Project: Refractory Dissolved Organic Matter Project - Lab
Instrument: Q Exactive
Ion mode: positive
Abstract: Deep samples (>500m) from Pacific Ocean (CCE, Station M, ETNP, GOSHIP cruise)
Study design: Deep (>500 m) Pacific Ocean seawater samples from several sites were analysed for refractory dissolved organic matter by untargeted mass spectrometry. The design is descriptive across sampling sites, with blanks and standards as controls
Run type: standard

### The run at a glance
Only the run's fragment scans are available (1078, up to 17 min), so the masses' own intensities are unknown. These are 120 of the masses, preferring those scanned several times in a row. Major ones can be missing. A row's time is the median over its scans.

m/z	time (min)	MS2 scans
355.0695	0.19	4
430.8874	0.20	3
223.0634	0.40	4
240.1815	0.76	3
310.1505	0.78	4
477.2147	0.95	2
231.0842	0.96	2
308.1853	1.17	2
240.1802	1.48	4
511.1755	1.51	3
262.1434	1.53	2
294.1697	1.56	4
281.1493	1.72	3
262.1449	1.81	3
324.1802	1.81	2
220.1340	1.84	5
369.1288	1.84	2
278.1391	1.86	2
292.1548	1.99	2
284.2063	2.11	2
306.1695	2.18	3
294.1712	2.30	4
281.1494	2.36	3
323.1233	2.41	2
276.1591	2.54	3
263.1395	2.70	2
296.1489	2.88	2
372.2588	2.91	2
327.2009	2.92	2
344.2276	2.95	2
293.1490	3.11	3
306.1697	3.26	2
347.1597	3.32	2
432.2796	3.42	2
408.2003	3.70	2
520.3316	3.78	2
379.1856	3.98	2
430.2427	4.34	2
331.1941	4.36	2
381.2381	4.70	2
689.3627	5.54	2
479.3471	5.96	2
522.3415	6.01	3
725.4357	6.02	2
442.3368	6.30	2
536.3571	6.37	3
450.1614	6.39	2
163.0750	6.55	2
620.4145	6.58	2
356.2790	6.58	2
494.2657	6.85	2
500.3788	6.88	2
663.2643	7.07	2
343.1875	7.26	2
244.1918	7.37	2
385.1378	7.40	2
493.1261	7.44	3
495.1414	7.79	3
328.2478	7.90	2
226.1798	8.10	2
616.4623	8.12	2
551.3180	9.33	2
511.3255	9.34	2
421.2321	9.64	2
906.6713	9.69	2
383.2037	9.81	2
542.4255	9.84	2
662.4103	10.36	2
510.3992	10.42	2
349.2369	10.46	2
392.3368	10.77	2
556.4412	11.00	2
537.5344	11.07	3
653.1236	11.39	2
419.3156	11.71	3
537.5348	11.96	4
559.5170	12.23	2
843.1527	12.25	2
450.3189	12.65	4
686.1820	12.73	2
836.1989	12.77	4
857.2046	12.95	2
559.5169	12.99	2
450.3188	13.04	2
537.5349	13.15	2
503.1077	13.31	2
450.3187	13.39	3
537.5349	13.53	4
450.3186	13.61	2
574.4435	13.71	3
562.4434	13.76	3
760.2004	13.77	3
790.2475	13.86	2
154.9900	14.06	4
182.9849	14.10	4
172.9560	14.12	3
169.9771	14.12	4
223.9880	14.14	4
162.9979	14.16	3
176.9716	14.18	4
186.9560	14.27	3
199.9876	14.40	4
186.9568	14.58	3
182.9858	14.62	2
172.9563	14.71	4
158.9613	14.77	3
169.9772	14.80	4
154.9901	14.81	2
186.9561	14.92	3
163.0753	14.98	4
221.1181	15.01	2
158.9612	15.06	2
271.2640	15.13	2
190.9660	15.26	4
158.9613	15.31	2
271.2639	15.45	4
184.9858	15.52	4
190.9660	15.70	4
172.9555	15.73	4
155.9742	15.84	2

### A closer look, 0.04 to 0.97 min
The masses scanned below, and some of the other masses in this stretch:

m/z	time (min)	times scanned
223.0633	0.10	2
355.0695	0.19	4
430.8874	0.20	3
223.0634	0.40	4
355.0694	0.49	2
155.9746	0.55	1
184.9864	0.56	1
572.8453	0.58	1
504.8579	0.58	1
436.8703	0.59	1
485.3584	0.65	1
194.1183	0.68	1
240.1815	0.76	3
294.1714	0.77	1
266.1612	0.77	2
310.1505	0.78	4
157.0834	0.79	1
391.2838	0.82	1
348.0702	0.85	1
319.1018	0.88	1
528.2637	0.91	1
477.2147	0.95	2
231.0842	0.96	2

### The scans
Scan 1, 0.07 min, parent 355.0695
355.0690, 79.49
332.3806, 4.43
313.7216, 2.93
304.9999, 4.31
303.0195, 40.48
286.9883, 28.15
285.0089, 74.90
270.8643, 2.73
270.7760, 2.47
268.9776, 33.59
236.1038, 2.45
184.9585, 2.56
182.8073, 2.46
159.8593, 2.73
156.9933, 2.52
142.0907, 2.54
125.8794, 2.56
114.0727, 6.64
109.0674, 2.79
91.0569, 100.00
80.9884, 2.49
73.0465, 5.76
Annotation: Likely siloxane background ion. This scan alone may not settle the call. (p = 0.93)

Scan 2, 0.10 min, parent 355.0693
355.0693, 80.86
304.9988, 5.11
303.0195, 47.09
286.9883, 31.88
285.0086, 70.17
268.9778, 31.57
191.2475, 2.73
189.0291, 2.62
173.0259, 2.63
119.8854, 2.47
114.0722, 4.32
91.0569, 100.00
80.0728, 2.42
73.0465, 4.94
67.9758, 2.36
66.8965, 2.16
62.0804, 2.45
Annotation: Likely siloxane background ion. This scan alone may not settle the call. (p = 0.93)

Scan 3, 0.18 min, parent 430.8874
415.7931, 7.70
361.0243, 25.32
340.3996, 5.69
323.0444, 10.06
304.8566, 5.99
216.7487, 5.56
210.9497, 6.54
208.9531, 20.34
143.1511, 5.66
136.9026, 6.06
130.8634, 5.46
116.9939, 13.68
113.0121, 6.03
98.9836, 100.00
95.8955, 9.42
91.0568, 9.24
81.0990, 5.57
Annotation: Likely inorganic or metal-containing ion. (p = 0.80)

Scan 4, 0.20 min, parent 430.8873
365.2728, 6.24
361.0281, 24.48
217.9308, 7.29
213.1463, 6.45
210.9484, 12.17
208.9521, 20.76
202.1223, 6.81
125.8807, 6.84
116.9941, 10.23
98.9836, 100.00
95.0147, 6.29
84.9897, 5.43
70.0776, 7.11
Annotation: Likely inorganic or metal-containing ion. (p = 0.80)

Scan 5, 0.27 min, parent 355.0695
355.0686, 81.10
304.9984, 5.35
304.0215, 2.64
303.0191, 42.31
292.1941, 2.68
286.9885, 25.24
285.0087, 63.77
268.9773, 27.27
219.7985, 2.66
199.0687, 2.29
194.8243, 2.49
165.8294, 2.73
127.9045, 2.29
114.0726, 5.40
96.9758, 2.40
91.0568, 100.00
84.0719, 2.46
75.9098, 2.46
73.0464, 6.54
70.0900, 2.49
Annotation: Likely siloxane background ion. This scan alone may not settle the call. (p = 0.93)

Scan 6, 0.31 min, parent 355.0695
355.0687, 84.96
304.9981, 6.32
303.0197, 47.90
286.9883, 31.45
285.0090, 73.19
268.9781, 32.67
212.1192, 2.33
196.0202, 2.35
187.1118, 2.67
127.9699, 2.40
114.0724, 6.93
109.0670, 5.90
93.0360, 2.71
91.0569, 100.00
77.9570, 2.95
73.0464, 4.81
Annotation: Likely siloxane background ion. This scan alone may not settle the call. (p = 0.93)

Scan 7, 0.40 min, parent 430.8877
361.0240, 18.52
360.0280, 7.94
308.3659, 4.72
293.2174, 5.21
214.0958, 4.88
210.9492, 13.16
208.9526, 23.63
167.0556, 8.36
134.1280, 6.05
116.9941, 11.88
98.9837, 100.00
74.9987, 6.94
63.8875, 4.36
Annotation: Likely inorganic or metal-containing ion. (p = 0.80)

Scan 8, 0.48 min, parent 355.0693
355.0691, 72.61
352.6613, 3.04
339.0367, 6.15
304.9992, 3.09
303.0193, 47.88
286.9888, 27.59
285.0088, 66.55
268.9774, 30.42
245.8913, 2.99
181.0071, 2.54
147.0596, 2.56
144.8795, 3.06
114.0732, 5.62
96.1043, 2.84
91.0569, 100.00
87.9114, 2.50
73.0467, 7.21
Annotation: Likely siloxane background ion. This scan alone may not settle the call. (p = 0.93)

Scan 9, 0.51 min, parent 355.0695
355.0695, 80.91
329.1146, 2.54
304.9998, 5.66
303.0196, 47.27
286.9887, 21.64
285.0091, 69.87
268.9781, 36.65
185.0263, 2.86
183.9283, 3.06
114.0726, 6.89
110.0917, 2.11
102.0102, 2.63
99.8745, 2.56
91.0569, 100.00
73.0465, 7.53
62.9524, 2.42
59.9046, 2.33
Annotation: Likely siloxane background ion. This scan alone may not settle the call. (p = 0.93)

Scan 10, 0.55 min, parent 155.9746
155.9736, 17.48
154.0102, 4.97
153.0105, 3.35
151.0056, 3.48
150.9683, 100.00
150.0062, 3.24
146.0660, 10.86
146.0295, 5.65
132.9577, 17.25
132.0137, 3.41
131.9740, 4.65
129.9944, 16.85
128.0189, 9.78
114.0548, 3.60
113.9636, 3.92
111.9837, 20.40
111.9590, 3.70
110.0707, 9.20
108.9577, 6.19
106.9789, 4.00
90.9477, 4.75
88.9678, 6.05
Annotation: Likely inorganic or metal-containing ion. (p = 0.80)

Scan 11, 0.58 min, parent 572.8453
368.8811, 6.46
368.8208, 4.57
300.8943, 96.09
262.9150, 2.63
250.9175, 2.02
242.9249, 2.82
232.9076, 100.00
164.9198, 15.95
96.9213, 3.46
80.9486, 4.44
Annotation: Likely inorganic or metal-containing ion. (p = 0.80)

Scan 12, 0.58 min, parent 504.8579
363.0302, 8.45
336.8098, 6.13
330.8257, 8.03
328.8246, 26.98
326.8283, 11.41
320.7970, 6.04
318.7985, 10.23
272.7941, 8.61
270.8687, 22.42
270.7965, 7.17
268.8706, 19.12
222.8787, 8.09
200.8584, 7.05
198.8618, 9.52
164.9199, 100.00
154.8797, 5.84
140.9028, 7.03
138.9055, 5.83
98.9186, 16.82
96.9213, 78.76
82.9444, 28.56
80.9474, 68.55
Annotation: Likely inorganic or metal-containing ion. (p = 0.80)

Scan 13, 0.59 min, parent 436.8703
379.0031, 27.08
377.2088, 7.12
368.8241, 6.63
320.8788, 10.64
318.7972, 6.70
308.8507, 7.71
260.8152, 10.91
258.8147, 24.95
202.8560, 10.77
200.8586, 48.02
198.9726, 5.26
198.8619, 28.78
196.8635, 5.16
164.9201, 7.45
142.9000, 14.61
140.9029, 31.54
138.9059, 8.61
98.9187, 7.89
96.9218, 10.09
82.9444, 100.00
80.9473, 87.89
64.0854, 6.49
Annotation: Likely inorganic or metal-containing ion. (p = 0.80)

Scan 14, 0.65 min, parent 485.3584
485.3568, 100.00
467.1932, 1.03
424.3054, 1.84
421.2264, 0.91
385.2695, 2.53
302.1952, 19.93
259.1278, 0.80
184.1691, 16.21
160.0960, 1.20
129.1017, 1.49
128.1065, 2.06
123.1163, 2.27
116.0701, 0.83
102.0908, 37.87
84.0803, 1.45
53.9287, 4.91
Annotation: [M+H]+ of C26H48N2O6; best candidate, uncertain: CC1(C)CC(OC(=O)CCC(=O)OC2CC(C)(C)N(CCO)C(C)(C)C2)CC(C)(C)N1CCO. (p = 0.69).
Possible structures for C26H48N2O6 [M+H]+ (probability): CC1(C)CC(OC(=O)CCC(=O)OC2CC(C)(C)N(CCO)C(C)(C)C2)CC(C)(C)N1CCO: 69%; CCON1C(C)(C)CC(OC(=O)CCC(=O)OC2CC(C)(C)N(OCC)C(C)(C)C2)CC1(C)C: 4%; not listed: 27%

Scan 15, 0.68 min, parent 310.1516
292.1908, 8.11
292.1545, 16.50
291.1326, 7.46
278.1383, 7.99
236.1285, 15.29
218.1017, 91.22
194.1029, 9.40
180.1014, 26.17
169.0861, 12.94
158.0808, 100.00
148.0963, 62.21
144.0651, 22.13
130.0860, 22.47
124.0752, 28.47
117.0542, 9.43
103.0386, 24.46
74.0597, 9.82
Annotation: Fragments with one fitting formula: 158.0808 C7H12NO3+, 148.0963 C6H14NO3+, 130.0860 C6H12NO2+, 124.0752 C7H10NO+, 103.0386 C4H7O3+.

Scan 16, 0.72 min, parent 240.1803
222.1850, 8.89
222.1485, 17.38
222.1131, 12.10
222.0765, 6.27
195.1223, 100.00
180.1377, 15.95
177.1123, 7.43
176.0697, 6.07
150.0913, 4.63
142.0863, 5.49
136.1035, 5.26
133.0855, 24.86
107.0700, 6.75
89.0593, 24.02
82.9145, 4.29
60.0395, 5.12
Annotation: Assigned ions: 195.1223 C8H19O5+, 177.1123 C8H17O4+, 107.0700 C4H11O3+, 89.0593 C4H9O2+. Likely formula C10H22O5 ([M+NH4]+, ion C10H26NO5+). (p = 0.81). Class: Organooxygen compounds.
Possible structures for C10H22O5 [M+NH4]+ (probability): 3,6,9,12-Tetraoxatetradecan-1-ol, CCOCCOCCOCCOCCO: 36%; not listed: 64%

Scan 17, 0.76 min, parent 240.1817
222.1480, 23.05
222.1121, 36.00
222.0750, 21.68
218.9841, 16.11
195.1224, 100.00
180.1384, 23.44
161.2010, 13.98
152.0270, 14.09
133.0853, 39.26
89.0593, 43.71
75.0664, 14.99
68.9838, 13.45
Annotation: Not annotated.

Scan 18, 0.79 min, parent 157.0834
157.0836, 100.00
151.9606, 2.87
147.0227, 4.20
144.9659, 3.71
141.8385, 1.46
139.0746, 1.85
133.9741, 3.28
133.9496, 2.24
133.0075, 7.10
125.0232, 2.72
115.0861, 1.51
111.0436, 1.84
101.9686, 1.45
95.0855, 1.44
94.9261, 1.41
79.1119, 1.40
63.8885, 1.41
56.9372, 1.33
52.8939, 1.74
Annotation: Fragments with one fitting formula: 115.0861 C5H11N2O+, 111.0436 C6H7O2+.

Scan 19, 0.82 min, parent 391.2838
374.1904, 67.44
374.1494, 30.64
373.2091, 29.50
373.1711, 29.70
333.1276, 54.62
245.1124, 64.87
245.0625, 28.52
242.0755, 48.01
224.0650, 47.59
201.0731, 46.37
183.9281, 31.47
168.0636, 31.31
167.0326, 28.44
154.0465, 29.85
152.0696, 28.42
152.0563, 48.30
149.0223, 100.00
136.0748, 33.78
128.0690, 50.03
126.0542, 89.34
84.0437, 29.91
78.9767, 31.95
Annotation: Fragment formulas: 167.0326 C8H7O4+, 149.0223 C8H5O3+. Ion formula probably C24H39O4+.

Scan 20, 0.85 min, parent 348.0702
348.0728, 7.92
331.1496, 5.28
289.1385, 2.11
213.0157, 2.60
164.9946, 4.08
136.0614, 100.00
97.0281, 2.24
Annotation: [M+H]+ of C10H14N5O7P, probably adenosine 5'-monophosphate, Nc1ncnc2c1ncn2C1OC(COP(=O)(O)O)C(O)C1O. (p = 0.78).
Possible structures for C10H14N5O7P [M+H]+ (probability): adenosine 5'-monophosphate, Nc1ncnc2c1ncn2C1OC(COP(=O)(O)O)C(O)C1O: 78%; 2'-Adenylic acid, Nc1ncnc2c1ncn2C1OC(CO)C(O)C1OP(=O)(O)O: 5%; 3'-AMP, Nc1ncnc2c1ncn2C1OC(CO)C(OP(=O)(O)O)C1O: 4%; 7-(5-O-phosphono-ribofuranosyl)-7H-purin-2-amine, N=c1nc2ncn(C3OC(COP(=O)(O)O)C(O)C3O)c2c[nH]1: 3%; not listed: 10%

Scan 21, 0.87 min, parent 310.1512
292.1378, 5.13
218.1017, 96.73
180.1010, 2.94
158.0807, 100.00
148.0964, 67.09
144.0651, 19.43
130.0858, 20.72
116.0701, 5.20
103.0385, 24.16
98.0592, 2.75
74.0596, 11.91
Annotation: Fragments with one fitting formula: 158.0807 C7H12NO3+, 148.0964 C6H14NO3+, 144.0651 C6H10NO3+, 130.0858 C6H12NO2+, 103.0385 C4H7O3+.

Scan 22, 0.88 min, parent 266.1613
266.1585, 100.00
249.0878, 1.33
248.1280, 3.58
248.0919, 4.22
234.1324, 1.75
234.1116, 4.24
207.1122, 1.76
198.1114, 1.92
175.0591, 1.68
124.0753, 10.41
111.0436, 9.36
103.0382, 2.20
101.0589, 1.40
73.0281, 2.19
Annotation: Fragments with one fitting formula: 73.0281 C3H5O2+.

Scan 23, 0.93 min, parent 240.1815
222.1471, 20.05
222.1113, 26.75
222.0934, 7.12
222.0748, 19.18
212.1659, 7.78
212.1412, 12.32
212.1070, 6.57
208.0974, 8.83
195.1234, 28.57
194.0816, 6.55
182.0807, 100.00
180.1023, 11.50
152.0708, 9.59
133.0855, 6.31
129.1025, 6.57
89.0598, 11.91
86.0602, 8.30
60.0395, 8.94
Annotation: Neutral losses: C2H7N to 195.1234.

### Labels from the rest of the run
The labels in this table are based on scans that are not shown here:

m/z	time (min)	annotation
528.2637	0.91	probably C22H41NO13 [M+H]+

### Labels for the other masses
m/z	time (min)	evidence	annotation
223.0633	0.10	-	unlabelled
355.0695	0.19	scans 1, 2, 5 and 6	probably a siloxane background ion
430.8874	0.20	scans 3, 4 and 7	probably an inorganic or metal-containing ion
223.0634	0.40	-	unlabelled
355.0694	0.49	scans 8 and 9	probably a siloxane background ion
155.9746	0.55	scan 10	probably an inorganic or metal-containing ion
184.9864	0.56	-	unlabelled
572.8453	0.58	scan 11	probably an inorganic or metal-containing ion
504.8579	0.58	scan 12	probably an inorganic or metal-containing ion
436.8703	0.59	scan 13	probably an inorganic or metal-containing ion
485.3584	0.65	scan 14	tentatively CC1(C)CC(OC(=O)CCC(=O)OC2CC(C)(C)N(CCO)C(C)(C)C2)CC(C)(C)N1CCO, C26H48N2O6 [M+H]+, usually a lab contaminant
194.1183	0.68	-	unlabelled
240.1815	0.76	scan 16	probably C10H22O5 [M+NH4]+
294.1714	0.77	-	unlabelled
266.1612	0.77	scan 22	unlabelled
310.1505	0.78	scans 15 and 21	unlabelled
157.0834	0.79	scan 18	unlabelled
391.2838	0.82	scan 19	tentatively C24H39O4+
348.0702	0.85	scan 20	likely adenosine 5'-monophosphate, C10H14N5O7P [M+H]+
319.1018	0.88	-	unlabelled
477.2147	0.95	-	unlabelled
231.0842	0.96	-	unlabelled